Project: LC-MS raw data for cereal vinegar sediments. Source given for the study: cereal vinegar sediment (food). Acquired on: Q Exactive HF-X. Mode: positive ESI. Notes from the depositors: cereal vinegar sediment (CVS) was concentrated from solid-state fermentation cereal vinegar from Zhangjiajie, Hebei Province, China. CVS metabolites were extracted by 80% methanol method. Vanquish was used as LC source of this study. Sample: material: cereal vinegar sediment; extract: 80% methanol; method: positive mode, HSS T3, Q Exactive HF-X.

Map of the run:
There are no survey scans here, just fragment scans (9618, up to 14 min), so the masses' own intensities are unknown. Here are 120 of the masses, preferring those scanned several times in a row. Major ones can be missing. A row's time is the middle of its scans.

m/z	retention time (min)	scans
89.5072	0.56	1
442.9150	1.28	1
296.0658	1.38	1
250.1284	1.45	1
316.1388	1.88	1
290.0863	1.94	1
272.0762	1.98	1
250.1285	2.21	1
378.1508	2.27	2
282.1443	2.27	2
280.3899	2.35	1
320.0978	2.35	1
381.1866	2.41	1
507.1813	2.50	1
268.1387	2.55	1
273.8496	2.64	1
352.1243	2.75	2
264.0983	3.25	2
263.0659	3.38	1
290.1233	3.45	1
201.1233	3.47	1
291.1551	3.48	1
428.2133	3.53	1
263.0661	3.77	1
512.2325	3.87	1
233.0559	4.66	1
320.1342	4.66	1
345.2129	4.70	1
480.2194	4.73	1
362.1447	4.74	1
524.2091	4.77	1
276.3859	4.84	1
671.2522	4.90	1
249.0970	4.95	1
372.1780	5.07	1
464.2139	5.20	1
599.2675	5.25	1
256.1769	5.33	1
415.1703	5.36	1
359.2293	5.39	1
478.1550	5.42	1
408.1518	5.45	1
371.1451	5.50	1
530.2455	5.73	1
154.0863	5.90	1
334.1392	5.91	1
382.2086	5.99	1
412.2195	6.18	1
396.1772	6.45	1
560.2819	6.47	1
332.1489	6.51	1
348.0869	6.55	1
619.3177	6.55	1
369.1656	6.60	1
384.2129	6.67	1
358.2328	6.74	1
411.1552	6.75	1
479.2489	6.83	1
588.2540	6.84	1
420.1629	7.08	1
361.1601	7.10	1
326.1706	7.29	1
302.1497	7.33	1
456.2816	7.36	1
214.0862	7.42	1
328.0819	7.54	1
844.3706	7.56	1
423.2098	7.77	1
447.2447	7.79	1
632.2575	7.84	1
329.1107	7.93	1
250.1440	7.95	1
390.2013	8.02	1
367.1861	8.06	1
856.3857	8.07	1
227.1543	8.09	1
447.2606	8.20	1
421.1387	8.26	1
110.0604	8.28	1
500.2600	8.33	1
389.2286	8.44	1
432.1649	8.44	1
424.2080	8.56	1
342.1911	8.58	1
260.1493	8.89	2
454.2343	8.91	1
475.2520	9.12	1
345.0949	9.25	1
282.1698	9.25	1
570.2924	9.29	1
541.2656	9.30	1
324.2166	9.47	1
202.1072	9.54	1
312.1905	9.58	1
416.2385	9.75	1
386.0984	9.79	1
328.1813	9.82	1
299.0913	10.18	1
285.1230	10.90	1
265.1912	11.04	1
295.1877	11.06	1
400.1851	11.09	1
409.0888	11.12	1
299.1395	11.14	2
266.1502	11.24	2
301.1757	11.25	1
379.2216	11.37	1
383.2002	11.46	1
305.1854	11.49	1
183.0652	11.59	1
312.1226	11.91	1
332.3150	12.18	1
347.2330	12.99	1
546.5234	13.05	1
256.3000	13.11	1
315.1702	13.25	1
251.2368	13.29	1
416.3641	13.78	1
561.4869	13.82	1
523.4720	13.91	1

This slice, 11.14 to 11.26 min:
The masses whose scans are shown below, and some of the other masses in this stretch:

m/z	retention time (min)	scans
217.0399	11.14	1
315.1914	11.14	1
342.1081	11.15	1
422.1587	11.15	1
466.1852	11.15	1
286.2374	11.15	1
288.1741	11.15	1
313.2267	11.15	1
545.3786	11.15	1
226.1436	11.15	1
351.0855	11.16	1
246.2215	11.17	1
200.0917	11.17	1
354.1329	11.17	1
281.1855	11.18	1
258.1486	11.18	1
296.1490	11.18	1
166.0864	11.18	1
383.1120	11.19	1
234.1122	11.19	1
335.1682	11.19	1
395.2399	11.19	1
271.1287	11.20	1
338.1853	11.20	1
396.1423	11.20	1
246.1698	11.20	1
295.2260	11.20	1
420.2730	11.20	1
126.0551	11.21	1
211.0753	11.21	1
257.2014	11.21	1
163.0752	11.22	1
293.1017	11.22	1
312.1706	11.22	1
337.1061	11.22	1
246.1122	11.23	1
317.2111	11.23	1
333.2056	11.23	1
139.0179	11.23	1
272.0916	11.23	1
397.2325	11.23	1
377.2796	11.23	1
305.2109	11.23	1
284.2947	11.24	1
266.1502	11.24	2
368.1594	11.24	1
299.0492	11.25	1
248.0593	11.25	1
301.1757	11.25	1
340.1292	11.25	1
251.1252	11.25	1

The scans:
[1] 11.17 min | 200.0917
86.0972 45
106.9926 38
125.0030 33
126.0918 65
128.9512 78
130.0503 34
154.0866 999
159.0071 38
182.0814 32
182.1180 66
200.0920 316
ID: Ion formula C9H14NO4+; adduct and structure open.
Peaks: m/z 200.0920 precursor; m/z 154.0866 C8H12NO2+; m/z 126.0918 C7H12NO+; m/z 86.0972 C5H12N+

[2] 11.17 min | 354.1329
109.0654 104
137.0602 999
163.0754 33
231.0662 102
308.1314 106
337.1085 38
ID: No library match. Ranked ion formulas (unconfirmed): C20H20NO5+, score 0.63; C12H24N3O7S+, score 0.26. If right, neutral C20H19NO5, [M+H]+. Assuming C20H20NO5+: assigned product ions: 231.0662 C13H11O4+, 137.0602 C8H9O2+, 109.0654 C7H9O+.

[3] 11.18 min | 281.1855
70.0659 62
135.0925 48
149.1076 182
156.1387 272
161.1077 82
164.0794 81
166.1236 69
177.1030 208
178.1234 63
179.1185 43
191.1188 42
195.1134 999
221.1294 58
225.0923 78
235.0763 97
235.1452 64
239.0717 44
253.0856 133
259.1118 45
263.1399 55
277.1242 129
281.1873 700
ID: Ion formula probably C15H25N2O3+. A better scan would help confirm this.
Peaks: m/z 281.1873 precursor; m/z 235.1452 C13H19N2O2+; m/z 221.1294 C12H17N2O2+; m/z 195.1134 C10H15N2O2+; m/z 191.1188 C11H15N2O+; m/z 179.1185 C10H15N2O+; m/z 178.1234 C11H16NO+; m/z 177.1030 C10H13N2O+; m/z 166.1236 C10H16NO+; m/z 161.1077 C10H13N2+; m/z 156.1387 C9H18NO+; m/z 149.1076 C9H13N2+; m/z 135.0925 C8H11N2+; m/z 70.0659 C4H8N+

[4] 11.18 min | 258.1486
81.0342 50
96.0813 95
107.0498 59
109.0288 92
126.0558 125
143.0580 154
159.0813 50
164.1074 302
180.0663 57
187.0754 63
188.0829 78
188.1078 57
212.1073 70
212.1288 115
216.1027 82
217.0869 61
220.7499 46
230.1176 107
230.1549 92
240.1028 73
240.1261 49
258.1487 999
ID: Ion formula probably C16H20NO2+.
Peaks: m/z 258.1487 precursor; m/z 230.1549 C15H20NO+; m/z 216.1027 C13H14NO2+; m/z 212.1073 C14H14NO+; m/z 188.1078 C12H14NO+; m/z 187.0754 C12H11O2+; m/z 164.1074 C10H14NO+; m/z 159.0813 C11H11O+; m/z 126.0558 C6H8NO2+; m/z 109.0288 C6H5O2+; m/z 107.0498 C7H7O+; m/z 96.0813 C6H10N+; m/z 81.0342 C5H5O+

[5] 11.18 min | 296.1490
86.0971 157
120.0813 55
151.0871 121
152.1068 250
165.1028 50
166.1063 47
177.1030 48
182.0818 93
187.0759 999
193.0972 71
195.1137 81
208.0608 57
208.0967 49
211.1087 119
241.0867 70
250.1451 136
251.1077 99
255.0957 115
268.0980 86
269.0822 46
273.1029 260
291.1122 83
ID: Ion formula probably C15H22NO5+.
Peaks: m/z 250.1451 C14H20NO3+; m/z 208.0608 C10H10NO4+; m/z 187.0759 C12H11O2+; m/z 182.0818 C9H12NO3+; m/z 152.1068 C9H14NO+; m/z 120.0813 C8H10N+; m/z 86.0971 C5H12N+

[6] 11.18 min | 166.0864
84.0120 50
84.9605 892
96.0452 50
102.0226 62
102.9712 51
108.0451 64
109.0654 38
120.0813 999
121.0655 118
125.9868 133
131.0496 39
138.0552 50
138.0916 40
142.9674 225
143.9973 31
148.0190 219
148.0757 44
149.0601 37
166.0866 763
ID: Likely formula C9H11NO2 ([M+H]+, ion C9H12NO2+).

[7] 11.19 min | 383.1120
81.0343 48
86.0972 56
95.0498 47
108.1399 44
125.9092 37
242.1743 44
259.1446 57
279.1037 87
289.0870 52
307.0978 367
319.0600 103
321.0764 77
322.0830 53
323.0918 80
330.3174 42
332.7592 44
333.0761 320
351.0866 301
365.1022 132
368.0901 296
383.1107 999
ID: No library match. Ranked ion formulas (unconfirmed): C13H23N2O9S+, score 0.42; C16H20ClN4O5+, score 0.11. Precursor loses H2O to 365.1022, CH4O to 351.0866, C2H4O2 to 323.0918. Small ions: 95.0498 C6H7O+, 86.0972 C5H12N+, 81.0343 C5H5O+. Commonly read as 86.0972 (leucine or isoleucine immonium), though other structures fit.

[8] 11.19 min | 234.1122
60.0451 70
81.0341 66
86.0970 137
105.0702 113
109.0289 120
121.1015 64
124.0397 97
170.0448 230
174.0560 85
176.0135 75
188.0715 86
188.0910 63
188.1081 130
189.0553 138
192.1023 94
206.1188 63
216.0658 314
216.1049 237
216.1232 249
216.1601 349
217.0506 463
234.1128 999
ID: Ion formula probably C13H16NO3+.

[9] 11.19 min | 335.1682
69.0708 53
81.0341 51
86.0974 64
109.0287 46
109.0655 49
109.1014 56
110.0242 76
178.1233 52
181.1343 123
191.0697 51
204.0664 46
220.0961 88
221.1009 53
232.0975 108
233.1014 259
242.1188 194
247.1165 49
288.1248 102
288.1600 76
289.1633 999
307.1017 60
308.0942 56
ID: Ion formula C18H24NO5+; adduct and structure open. What was isolated is the M+1 isotope of that ion.

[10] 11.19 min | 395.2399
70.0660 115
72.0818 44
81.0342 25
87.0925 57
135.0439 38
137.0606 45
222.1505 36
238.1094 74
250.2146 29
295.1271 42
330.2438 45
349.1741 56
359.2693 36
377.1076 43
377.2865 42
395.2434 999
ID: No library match. No formula scored well. Small ions: 137.0606 C8H9O2+, 87.0925 C4H11N2+, 81.0342 C5H5O+, 70.0660 C4H8N+. Commonly read as 70.0660 (proline immonium), though other structures fit.

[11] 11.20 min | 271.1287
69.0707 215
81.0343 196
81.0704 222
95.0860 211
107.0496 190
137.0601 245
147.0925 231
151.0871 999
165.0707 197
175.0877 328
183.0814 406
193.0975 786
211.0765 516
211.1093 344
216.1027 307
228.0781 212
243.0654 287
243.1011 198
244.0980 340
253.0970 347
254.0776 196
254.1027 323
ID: Ion formula probably C12H19N2O5+. This ion alone may not settle the call.
Peaks: m/z 254.1027 C12H16NO5+; m/z 211.1093 C10H15N2O3+; m/z 193.0975 C10H13N2O2+; m/z 175.0877 C10H11N2O+; m/z 151.0871 C8H11N2O+; m/z 147.0925 C9H11N2+; m/z 137.0601 C8H9O2+; m/z 107.0496 C7H7O+; m/z 95.0860 C7H11+; m/z 81.0704 C6H9+; m/z 81.0343 C5H5O+; m/z 69.0707 C5H9+

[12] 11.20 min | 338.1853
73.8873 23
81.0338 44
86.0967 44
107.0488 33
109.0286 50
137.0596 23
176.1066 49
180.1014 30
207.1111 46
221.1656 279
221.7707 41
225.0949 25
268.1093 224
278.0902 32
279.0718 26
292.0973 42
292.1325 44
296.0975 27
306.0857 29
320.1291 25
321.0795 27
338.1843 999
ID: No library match. Ranked ion formulas (unconfirmed): C20H24N3O2+, score 0.11. Small ions: 109.0286 C6H5O2+, 86.0967 C5H12N+, 81.0338 C5H5O+. Commonly read as 86.0967 (leucine or isoleucine immonium), though other structures fit.

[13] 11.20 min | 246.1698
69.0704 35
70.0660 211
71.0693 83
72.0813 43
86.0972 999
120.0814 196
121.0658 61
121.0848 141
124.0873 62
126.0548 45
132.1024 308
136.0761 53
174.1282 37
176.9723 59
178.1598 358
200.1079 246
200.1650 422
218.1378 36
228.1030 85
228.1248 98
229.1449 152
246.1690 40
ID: Ion formula C12H24NO4+; adduct and structure open.
Peaks: m/z 246.1690 precursor; m/z 229.1449 C12H21O4+; m/z 200.1650 C11H22NO2+; m/z 132.1024 C6H14NO2+; m/z 126.0548 C6H8NO2+; m/z 121.0658 C8H9O+; m/z 120.0814 C8H10N+; m/z 86.0972 C5H12N+; m/z 72.0813 C4H10N+; m/z 70.0660 C4H8N+

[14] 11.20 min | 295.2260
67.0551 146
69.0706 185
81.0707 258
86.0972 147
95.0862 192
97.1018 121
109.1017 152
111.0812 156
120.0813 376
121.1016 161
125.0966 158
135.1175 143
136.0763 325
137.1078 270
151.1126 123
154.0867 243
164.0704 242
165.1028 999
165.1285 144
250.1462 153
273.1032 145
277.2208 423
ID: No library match. No formula scored well. Small ions: 165.1285 C11H17O+, 151.1126 C10H15O+, 135.1175 C10H15+, 125.0966 C8H13O+, 121.1016 C9H13+, 111.0812 C7H11O+, 109.1017 C8H13+, 97.1018 C7H13+, 95.0862 C7H11+, 86.0972 C5H12N+, 81.0707 C6H9+, 69.0706 C5H9+, 67.0551 C5H7+.

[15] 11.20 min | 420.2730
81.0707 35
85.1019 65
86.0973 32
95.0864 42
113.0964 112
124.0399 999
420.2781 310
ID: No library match. Ranked ion formulas (unconfirmed): C24H38NO5+, score 0.31. Small ions: 124.0399 C6H6NO2+, 113.0964 C7H13O+, 85.1019 C6H13+.

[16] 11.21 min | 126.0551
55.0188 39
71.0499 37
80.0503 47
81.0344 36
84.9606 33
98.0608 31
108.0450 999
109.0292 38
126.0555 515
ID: Ion formula C6H8NO2+; adduct and structure open.
Peaks: m/z 126.0555 precursor; m/z 108.0450 C6H6NO+; m/z 80.0503 C5H6N+

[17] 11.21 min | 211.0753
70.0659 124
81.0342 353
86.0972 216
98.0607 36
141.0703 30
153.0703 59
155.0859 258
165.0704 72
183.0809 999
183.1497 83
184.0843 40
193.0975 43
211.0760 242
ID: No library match. No formula scored well. Precursor loses CO to 183.0809. Small ions: 155.0859 C12H11+, 86.0972 C5H12N+, 81.0342 C5H5O+, 70.0659 C4H8N+. Commonly read as 86.0972 (leucine or isoleucine immonium), though other structures fit.

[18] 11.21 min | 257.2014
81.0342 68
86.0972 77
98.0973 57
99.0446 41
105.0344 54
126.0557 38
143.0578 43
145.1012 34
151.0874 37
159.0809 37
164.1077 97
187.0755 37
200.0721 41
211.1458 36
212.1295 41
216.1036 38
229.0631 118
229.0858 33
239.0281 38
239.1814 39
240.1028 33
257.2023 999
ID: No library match. No formula scored well. Small ions: 98.0973 C6H12N+, 86.0972 C5H12N+. Commonly read as 86.0972 (leucine or isoleucine immonium), though other structures fit.

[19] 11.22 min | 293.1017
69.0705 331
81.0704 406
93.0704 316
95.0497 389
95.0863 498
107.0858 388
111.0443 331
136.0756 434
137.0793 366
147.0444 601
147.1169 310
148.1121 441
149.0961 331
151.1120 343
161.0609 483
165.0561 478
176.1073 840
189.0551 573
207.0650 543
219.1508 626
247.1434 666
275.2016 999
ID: Ion formula probably C15H17O6+. This ion alone may not settle the call.
Peaks: m/z 189.0551 C11H9O3+; m/z 165.0561 C9H9O3+; m/z 161.0609 C10H9O2+; m/z 149.0961 C10H13O+; m/z 147.1169 C11H15+; m/z 147.0444 C9H7O2+; m/z 111.0443 C6H7O2+; m/z 107.0858 C8H11+; m/z 95.0863 C7H11+; m/z 95.0497 C6H7O+; m/z 93.0704 C7H9+; m/z 81.0704 C6H9+; m/z 69.0705 C5H9+

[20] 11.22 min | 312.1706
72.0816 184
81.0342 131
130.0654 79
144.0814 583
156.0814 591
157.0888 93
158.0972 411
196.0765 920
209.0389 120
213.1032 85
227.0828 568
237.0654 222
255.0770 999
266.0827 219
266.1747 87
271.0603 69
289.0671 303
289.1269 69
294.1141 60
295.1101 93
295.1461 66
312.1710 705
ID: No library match. No formula scored well. Small ions: 158.0972 C11H12N+, 156.0814 C11H10N+, 144.0814 C10H10N+, 130.0654 C9H8N+, 81.0342 C5H5O+, 72.0816 C4H10N+.

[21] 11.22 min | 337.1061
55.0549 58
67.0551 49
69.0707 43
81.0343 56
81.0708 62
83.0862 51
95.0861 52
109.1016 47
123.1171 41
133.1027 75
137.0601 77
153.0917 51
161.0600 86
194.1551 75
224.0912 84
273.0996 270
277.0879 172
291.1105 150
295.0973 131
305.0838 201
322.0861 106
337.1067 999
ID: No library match. No formula scored well. Precursor loses C2H2O to 295.0973. Small ions: 123.1171 C9H15+, 109.1016 C8H13+, 95.0861 C7H11+, 83.0862 C6H11+, 81.0708 C6H9+, 81.0343 C5H5O+, 69.0707 C5H9+, 67.0551 C5H7+, 55.0549 C4H7+.

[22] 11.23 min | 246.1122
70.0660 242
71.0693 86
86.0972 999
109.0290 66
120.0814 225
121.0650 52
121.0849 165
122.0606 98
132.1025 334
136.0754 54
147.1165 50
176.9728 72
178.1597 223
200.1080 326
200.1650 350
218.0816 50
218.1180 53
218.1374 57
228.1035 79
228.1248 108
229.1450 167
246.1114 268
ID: Ion formula probably C14H16NO3+.

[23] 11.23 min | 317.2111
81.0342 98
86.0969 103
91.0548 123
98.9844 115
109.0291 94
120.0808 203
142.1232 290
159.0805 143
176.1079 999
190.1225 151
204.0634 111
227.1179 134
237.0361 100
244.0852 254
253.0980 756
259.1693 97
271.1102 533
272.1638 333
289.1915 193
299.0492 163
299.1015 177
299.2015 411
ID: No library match. No formula scored well. Precursor loses H2O to 299.2015. Small ions: 142.1232 C8H16NO+, 109.0291 C6H5O2+, 91.0548 C7H7+, 86.0969 C5H12N+, 81.0342 C5H5O+.

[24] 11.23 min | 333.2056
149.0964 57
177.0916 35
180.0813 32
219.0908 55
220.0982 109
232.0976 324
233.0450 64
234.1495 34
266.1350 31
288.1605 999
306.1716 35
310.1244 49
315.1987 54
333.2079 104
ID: Ion formula probably C20H29O4+. Much of the strong signal is not assigned to this ion.

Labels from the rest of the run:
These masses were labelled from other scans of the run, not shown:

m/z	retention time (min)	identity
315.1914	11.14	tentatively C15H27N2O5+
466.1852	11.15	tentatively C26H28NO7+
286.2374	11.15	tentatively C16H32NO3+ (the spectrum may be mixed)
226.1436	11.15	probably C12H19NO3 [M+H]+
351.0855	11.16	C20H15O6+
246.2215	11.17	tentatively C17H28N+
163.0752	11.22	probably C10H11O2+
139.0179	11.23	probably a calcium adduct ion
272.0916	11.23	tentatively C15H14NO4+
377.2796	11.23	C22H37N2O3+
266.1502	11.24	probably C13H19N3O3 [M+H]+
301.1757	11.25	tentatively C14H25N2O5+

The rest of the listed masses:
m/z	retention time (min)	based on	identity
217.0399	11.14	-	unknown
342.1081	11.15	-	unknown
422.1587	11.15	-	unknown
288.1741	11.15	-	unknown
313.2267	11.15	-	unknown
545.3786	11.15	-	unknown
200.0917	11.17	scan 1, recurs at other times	C9H14NO4+ (perhaps background, or a peak's tail)
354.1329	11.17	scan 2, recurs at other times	unknown (perhaps background, or a peak's tail)
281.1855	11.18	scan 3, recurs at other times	tentatively C15H25N2O3+ (perhaps background, or a peak's tail)
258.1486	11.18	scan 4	tentatively C16H20NO2+
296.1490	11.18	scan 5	tentatively C15H22NO5+
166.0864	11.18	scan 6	probably C9H11NO2 [M+H]+
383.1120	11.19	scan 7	unknown
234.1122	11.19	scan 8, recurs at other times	tentatively C13H16NO3+ (perhaps background, or a peak's tail)
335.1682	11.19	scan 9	perhaps an isotope peak of C18H24NO5+
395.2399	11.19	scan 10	unknown
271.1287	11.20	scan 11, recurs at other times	tentatively C12H19N2O5+ (perhaps background, or a peak's tail)
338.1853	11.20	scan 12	unknown
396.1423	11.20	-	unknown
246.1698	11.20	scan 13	C12H24NO4+
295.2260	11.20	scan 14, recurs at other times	unknown (perhaps background, or a peak's tail)
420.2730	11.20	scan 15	unknown
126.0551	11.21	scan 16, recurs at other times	C6H8NO2+ (perhaps background, or a peak's tail)
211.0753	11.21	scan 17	unknown
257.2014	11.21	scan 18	unknown
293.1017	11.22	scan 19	tentatively C15H17O6+
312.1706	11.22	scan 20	unknown
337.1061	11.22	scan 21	unknown
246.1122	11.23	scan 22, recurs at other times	tentatively C14H16NO3+ (perhaps background, or a peak's tail)
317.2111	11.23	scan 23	unknown
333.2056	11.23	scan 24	tentatively C20H29O4+ (the spectrum may be mixed)
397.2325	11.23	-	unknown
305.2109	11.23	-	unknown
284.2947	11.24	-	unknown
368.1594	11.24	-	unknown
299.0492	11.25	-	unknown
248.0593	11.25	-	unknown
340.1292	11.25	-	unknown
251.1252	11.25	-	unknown